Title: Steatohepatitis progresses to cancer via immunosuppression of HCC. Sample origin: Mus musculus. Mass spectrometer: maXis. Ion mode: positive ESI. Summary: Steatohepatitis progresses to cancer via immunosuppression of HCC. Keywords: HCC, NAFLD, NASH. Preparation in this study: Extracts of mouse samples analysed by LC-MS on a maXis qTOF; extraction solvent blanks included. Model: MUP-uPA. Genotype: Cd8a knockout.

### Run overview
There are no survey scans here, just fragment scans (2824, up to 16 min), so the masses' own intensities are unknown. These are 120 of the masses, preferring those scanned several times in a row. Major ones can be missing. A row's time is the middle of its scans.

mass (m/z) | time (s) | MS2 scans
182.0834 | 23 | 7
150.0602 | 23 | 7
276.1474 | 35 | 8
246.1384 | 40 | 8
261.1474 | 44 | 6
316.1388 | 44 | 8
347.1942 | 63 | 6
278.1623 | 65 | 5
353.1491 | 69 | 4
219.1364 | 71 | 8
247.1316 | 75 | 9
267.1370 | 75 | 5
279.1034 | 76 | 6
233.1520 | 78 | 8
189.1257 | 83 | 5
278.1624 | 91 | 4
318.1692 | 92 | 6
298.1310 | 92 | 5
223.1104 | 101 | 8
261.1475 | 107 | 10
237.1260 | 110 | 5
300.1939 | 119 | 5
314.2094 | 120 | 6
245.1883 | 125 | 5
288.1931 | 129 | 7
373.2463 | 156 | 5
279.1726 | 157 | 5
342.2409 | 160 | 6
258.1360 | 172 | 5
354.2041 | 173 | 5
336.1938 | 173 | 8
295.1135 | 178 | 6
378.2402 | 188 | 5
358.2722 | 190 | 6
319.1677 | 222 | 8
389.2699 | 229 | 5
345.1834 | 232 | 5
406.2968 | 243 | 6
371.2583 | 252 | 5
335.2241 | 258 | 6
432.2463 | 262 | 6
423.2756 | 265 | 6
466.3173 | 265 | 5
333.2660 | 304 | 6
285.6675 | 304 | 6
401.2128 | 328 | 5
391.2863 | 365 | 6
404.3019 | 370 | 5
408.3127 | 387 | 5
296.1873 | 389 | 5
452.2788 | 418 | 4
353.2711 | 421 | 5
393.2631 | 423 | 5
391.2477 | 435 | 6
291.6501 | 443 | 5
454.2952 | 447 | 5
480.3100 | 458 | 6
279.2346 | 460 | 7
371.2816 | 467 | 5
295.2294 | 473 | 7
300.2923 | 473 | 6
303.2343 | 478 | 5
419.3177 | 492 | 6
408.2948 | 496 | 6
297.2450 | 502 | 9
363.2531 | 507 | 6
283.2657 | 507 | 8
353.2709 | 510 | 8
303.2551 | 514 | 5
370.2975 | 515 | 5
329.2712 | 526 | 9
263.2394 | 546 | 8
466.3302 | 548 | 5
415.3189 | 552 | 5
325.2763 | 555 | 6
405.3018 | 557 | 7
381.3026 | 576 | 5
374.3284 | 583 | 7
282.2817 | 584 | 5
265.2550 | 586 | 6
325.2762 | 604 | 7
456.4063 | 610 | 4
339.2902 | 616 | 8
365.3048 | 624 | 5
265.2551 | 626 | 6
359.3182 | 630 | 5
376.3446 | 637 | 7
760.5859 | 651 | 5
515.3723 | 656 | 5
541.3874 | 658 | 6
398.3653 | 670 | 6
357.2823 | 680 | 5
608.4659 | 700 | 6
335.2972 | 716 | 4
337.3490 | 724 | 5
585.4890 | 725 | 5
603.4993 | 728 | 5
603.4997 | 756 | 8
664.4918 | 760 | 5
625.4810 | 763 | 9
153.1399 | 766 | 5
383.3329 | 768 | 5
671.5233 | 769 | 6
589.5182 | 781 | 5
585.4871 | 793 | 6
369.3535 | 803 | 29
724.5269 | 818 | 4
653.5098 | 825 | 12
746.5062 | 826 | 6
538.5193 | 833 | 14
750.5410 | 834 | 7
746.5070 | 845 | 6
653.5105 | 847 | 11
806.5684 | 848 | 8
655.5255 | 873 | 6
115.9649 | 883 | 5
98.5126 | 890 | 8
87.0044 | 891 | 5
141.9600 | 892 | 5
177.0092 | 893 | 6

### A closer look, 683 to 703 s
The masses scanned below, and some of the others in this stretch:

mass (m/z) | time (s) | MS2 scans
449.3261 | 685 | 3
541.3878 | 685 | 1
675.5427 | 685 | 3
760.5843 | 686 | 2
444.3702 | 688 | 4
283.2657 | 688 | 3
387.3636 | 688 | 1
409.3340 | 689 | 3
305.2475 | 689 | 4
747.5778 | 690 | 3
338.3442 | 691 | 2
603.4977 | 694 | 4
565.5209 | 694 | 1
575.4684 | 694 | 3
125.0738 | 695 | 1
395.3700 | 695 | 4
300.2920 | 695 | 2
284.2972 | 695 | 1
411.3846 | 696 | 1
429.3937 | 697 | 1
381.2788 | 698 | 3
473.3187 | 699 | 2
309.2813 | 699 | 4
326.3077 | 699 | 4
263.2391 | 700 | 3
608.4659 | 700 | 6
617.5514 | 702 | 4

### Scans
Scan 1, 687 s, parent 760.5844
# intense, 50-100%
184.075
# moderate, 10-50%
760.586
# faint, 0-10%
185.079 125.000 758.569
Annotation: C42H83NO8P+; most likely C42H82NO8P as [M+H]+. No structure assigned.
Peak formulas, by exact mass: 184.075 = C5H15NO4P+ | 760.586 = precursor

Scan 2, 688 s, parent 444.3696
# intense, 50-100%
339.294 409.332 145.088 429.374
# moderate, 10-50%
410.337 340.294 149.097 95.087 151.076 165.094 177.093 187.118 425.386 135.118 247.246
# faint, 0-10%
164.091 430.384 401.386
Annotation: Tentative composition C25H50NO5+.
Peak formulas, by exact mass: 95.087 = C7H11+ | 135.118 = C10H15+ | 145.088 = C7H13O3+ | 149.097 = C10H13O+ | 151.076 = C9H11O2+ | 177.093 = C11H13O2+ | 339.294 = C21H39O3+ | 409.332 = C25H45O4+

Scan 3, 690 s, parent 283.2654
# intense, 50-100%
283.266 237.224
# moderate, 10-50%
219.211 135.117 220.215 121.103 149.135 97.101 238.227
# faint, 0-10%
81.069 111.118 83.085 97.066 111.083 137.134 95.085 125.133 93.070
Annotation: Composition C18H35O2+; not identified further.
Peak formulas, by exact mass: 81.069 = C6H9+ | 83.085 = C6H11+ | 93.070 = C7H9+ | 95.085 = C7H11+ | 97.066 = C6H9O+ | 97.101 = C7H13+ | 111.118 = C8H15+ | 121.103 = C9H13+ | 125.133 = C9H17+ | 135.117 = C10H15+ | 137.134 = C10H17+ | 149.135 = C11H17+ | 219.211 = C16H27+ | 237.224 = C16H29O+ | 283.266 = precursor

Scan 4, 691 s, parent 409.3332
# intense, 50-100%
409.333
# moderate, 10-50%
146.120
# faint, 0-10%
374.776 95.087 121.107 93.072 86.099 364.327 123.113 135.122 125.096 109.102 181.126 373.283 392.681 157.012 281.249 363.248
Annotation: Tentative composition C25H45O4+. May be an in-source fragment.

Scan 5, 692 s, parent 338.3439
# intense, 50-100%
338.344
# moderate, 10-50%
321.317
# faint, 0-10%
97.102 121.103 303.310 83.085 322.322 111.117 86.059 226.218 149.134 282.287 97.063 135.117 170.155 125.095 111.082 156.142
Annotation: Composition C22H44NO+; not identified further. May be an in-source fragment.
Peak formulas, by exact mass: 83.085 = C6H11+ | 86.059 = C4H8NO+ | 97.102 = C7H13+ | 111.082 = C7H11O+ | 111.117 = C8H15+ | 121.103 = C9H13+ | 135.117 = C10H15+ | 149.134 = C11H17+ | 170.155 = C10H20NO+ | 226.218 = C14H28NO+ | 303.310 = C22H39+ | 321.317 = C22H41O+ | 338.344 = precursor

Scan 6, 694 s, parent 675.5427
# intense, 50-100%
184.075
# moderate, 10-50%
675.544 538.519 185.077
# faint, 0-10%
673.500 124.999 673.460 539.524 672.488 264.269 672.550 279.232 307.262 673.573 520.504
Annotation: C37H76N2O6P+; most likely C37H75N2O6P as [M+H]+. No structure assigned.
Peak formulas, by exact mass: 124.999 = C4HN2O3+ | 184.075 = C5H15NO4P+ | 675.544 = precursor

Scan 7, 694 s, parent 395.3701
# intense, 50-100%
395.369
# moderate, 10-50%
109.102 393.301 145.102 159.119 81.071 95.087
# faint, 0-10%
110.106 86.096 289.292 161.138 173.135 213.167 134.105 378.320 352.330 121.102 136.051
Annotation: Fragments with one fitting formula: 95.087 C7H11+, 86.096 C5H12N+, 81.071 C6H9+.

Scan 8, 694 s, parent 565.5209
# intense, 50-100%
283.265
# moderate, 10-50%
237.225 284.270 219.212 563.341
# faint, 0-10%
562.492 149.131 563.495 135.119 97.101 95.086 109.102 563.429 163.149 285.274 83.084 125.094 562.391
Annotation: Tentative composition C36H69O4+.
Peak formulas, by exact mass: 95.086 = C7H11+ | 97.101 = C7H13+ | 109.102 = C8H13+ | 135.119 = C10H15+ | 163.149 = C12H19+ | 219.212 = C16H27+ | 237.225 = C16H29O+ | 283.265 = C18H35O2+

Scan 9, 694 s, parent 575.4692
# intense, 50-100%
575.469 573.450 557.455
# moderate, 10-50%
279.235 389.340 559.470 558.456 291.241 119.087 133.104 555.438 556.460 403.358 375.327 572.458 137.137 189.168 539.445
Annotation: Tentative composition C36H63O5+. A better scan would help confirm this.

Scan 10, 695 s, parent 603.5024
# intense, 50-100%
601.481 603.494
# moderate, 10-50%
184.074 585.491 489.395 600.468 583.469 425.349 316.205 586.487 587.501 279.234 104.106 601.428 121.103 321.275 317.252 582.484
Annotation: Mass differences fit H2O to 585.491. Fragments with one fitting formula: 121.103 C9H13+.

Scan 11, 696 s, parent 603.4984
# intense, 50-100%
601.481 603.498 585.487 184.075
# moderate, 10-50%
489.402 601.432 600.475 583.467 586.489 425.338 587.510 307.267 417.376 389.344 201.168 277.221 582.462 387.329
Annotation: Mass differences fit H2O to 585.487.

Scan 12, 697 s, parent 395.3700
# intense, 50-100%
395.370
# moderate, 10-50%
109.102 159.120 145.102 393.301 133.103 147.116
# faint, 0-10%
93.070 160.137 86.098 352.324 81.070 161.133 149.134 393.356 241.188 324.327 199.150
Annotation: Fragments with one fitting formula: 149.134 C11H17+, 133.103 C10H13+, 109.102 C8H13+, 86.098 C5H12N+.

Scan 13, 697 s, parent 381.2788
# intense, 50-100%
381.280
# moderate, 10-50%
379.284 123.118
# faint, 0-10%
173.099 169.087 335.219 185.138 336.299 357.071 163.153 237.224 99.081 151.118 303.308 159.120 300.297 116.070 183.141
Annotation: Tentative composition C24H38NaO2+. This ion alone may not settle the call.

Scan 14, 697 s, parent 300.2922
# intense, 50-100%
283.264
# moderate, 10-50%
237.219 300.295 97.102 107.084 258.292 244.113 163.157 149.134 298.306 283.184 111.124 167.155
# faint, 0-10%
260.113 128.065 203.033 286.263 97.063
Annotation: Tentative composition C18H38NO2+.

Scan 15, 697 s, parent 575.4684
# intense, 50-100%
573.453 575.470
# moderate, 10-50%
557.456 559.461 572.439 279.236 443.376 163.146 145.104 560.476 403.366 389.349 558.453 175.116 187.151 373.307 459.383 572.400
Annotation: Tentative composition C36H63O5+. A better scan would help confirm this.

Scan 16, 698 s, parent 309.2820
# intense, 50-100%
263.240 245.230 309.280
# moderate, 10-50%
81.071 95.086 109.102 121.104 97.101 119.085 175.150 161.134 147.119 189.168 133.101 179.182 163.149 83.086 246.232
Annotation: Composition C20H37O2+; not identified further.
Peak formulas, by exact mass: 81.071 = C6H9+ | 83.086 = C6H11+ | 95.086 = C7H11+ | 97.101 = C7H13+ | 109.102 = C8H13+ | 119.085 = C9H11+ | 133.101 = C10H13+ | 147.119 = C11H15+ | 161.134 = C12H17+ | 163.149 = C12H19+ | 179.182 = C13H23+ | 245.230 = C18H29+ | 263.240 = C18H31O+ | 309.280 = precursor

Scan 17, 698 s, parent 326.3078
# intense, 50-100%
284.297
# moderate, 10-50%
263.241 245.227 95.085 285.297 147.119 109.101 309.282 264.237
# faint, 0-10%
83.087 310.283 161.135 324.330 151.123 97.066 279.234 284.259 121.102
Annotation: Composition C20H40NO2+; not identified further.
Peak formulas, by exact mass: 83.087 = C6H11+ | 95.085 = C7H11+ | 97.066 = C6H9O+ | 109.101 = C8H13+ | 121.102 = C9H13+ | 147.119 = C11H15+ | 245.227 = C18H29+ | 263.241 = C18H31O+ | 284.259 = C17H34NO2+ | 284.297 = C18H38NO+ | 309.282 = C20H37O2+

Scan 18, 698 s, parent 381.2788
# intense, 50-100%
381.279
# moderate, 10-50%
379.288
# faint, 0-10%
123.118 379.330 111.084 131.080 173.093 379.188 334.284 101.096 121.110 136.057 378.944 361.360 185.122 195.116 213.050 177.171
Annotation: Tentative composition C24H38NaO2+. This ion alone may not settle the call.

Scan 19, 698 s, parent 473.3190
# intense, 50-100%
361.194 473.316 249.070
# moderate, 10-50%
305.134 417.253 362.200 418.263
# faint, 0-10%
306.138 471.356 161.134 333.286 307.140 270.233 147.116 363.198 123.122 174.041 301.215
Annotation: C29H46O3P+; most likely C29H45O3P as [M+H]+. No structure assigned. Likely class: Benzene and substituted derivatives.
Peak formulas, by exact mass: 305.134 = C17H22O3P+ | 361.194 = C21H30O3P+ | 473.316 = precursor
Chance of each structure for C29H45O3P [M+H]+: CC(C)(C)c1ccc(OP(C)(=O)Oc2ccc(C(C)(C)C)cc2C(C)(C)C)c(C(C)(C)C)c1: 25% | bis(2,4-ditert-butylphenyl) methyl phosphite, COP(Oc1ccc(C(C)(C)C)cc1C(C)(C)C)Oc1ccc(C(C)(C)C)cc1C(C)(C)C: 14% | Cc1cc(C(C)(C)C)c(OP(O)Oc2ccc(C(C)(C)C)cc2C(C)(C)C)c(C(C)(C)C)c1: 11% | something else: 50%

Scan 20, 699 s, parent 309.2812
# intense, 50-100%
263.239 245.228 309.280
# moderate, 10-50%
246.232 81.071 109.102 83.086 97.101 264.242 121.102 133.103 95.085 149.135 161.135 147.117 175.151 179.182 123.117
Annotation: C20H37O2+; most likely C20H36O2 as [M+H]+. No structure assigned.
Peak formulas, by exact mass: 81.071 = C6H9+ | 83.086 = C6H11+ | 95.085 = C7H11+ | 97.101 = C7H13+ | 109.102 = C8H13+ | 121.102 = C9H13+ | 123.117 = C9H15+ | 133.103 = C10H13+ | 147.117 = C11H15+ | 161.135 = C12H17+ | 179.182 = C13H23+ | 245.228 = C18H29+ | 263.239 = C18H31O+ | 309.280 = precursor

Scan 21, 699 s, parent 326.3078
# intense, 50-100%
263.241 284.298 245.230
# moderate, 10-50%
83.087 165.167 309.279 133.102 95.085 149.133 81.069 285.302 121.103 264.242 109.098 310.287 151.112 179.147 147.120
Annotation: Appears at about the same time as scan 20, and the two masses fit one molecule, C20H36O2, as [M+H]+ there and [M+NH4]+ here. So this ion is probably C20H40NO2+.
Peak formulas, by exact mass: 81.069 = C6H9+ | 83.087 = C6H11+ | 95.085 = C7H11+ | 121.103 = C9H13+ | 133.102 = C10H13+ | 149.133 = C11H17+ | 151.112 = C10H15O+ | 165.167 = C12H21+ | 245.230 = C18H29+ | 263.241 = C18H31O+ | 284.298 = C18H38NO+ | 309.279 = C20H37O2+

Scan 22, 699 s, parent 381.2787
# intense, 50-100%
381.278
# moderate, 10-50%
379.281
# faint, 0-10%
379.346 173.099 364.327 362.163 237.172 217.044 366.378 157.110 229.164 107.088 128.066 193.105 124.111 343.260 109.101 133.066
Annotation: Tentative composition C24H38NaO2+. This ion alone may not settle the call.

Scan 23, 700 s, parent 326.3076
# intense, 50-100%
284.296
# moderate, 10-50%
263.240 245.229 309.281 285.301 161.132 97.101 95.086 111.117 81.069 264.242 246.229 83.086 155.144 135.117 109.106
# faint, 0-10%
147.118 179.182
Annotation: Elutes with scan 20, and the two masses fit one molecule, C20H36O2, as [M+H]+ there and [M+NH4]+ here. That would make the ion C20H40NO2+.
Peak formulas, by exact mass: 81.069 = C6H9+ | 83.086 = C6H11+ | 95.086 = C7H11+ | 97.101 = C7H13+ | 111.117 = C8H15+ | 135.117 = C10H15+ | 147.118 = C11H15+ | 155.144 = C10H19O+ | 161.132 = C12H17+ | 179.182 = C13H23+ | 245.229 = C18H29+ | 263.240 = C18H31O+ | 284.296 = C18H38NO+ | 309.281 = C20H37O2+

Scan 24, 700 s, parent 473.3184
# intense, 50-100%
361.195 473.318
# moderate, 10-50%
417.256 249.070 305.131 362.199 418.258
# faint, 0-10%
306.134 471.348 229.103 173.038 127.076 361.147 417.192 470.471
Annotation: C29H46O3P+; most likely C29H45O3P as [M+H]+. No structure assigned.
Peak formulas, by exact mass: 173.038 = C7H10O3P+ | 229.103 = C18H13+ | 305.131 = C17H22O3P+ | 361.195 = C21H30O3P+ | 417.256 = C25H38O3P+ | 473.318 = precursor
Chance of each structure for C29H45O3P [M+H]+: CC(C)(C)c1ccc(OP(C)(=O)Oc2ccc(C(C)(C)C)cc2C(C)(C)C)c(C(C)(C)C)c1: 25% | bis(2,4-ditert-butylphenyl) methyl phosphite, COP(Oc1ccc(C(C)(C)C)cc1C(C)(C)C)Oc1ccc(C(C)(C)C)cc1C(C)(C)C: 14% | Cc1cc(C(C)(C)C)c(OP(O)Oc2ccc(C(C)(C)C)cc2C(C)(C)C)c(C(C)(C)C)c1: 11% | something else: 50%

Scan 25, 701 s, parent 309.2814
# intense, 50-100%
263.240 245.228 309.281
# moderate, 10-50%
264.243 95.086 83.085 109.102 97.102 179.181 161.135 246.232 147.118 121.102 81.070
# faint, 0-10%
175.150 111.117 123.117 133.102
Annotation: [M+H]+ of FA 18:2 ethyl ester, C20H36O2; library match, given at the level the spectrum supports.
Peak formulas, by exact mass: 81.070 = C6H9+ | 83.085 = C6H11+ | 95.086 = C7H11+ | 97.102 = C7H13+ | 109.102 = C8H13+ | 111.117 = C8H15+ | 121.102 = C9H13+ | 123.117 = C9H15+ | 133.102 = C10H13+ | 147.118 = C11H15+ | 161.135 = C12H17+ | 179.181 = C13H23+ | 245.228 = C18H29+ | 263.240 = C18H31O+ | 309.281 = precursor

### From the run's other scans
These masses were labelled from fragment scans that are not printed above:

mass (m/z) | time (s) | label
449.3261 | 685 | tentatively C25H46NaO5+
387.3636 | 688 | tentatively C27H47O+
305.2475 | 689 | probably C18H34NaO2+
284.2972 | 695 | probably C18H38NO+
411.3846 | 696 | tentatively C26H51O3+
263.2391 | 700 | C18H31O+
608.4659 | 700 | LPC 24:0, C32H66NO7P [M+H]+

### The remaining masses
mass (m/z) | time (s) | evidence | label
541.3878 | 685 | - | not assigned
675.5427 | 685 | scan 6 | probably C37H75N2O6P [M+H]+
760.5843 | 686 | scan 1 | probably C42H82NO8P [M+H]+
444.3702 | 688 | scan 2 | tentatively C25H50NO5+
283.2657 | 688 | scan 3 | C18H35O2+
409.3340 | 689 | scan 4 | tentatively C25H45O4+
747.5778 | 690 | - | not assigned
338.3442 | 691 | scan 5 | C22H44NO+
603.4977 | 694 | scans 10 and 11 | not assigned
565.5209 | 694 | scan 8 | tentatively C36H69O4+
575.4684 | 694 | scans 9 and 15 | tentatively C36H63O5+
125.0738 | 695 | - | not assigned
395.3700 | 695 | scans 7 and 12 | not assigned
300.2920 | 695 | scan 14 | tentatively C18H38NO2+
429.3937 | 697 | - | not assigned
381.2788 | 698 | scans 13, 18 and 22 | tentatively C24H38NaO2+
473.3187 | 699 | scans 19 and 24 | probably C29H45O3P [M+H]+
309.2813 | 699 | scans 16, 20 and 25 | putatively FA 18:2 ethyl ester, C20H36O2 [M+H]+
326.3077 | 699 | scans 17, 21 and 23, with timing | probably [M+NH4]+ of the molecule that gives 309.2813 (putatively FA 18:2 ethyl ester)
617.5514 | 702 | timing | probably [2M+H]+ of the molecule that gives 309.2813 (putatively FA 18:2 ethyl ester)

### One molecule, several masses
- At 699 s, 3 masses probably come from one molecule, putatively FA 18:2 ethyl ester (C20H36O2): 309.2813 [M+H]+, 326.3077 [M+NH4]+ and 617.5514 [2M+H]+.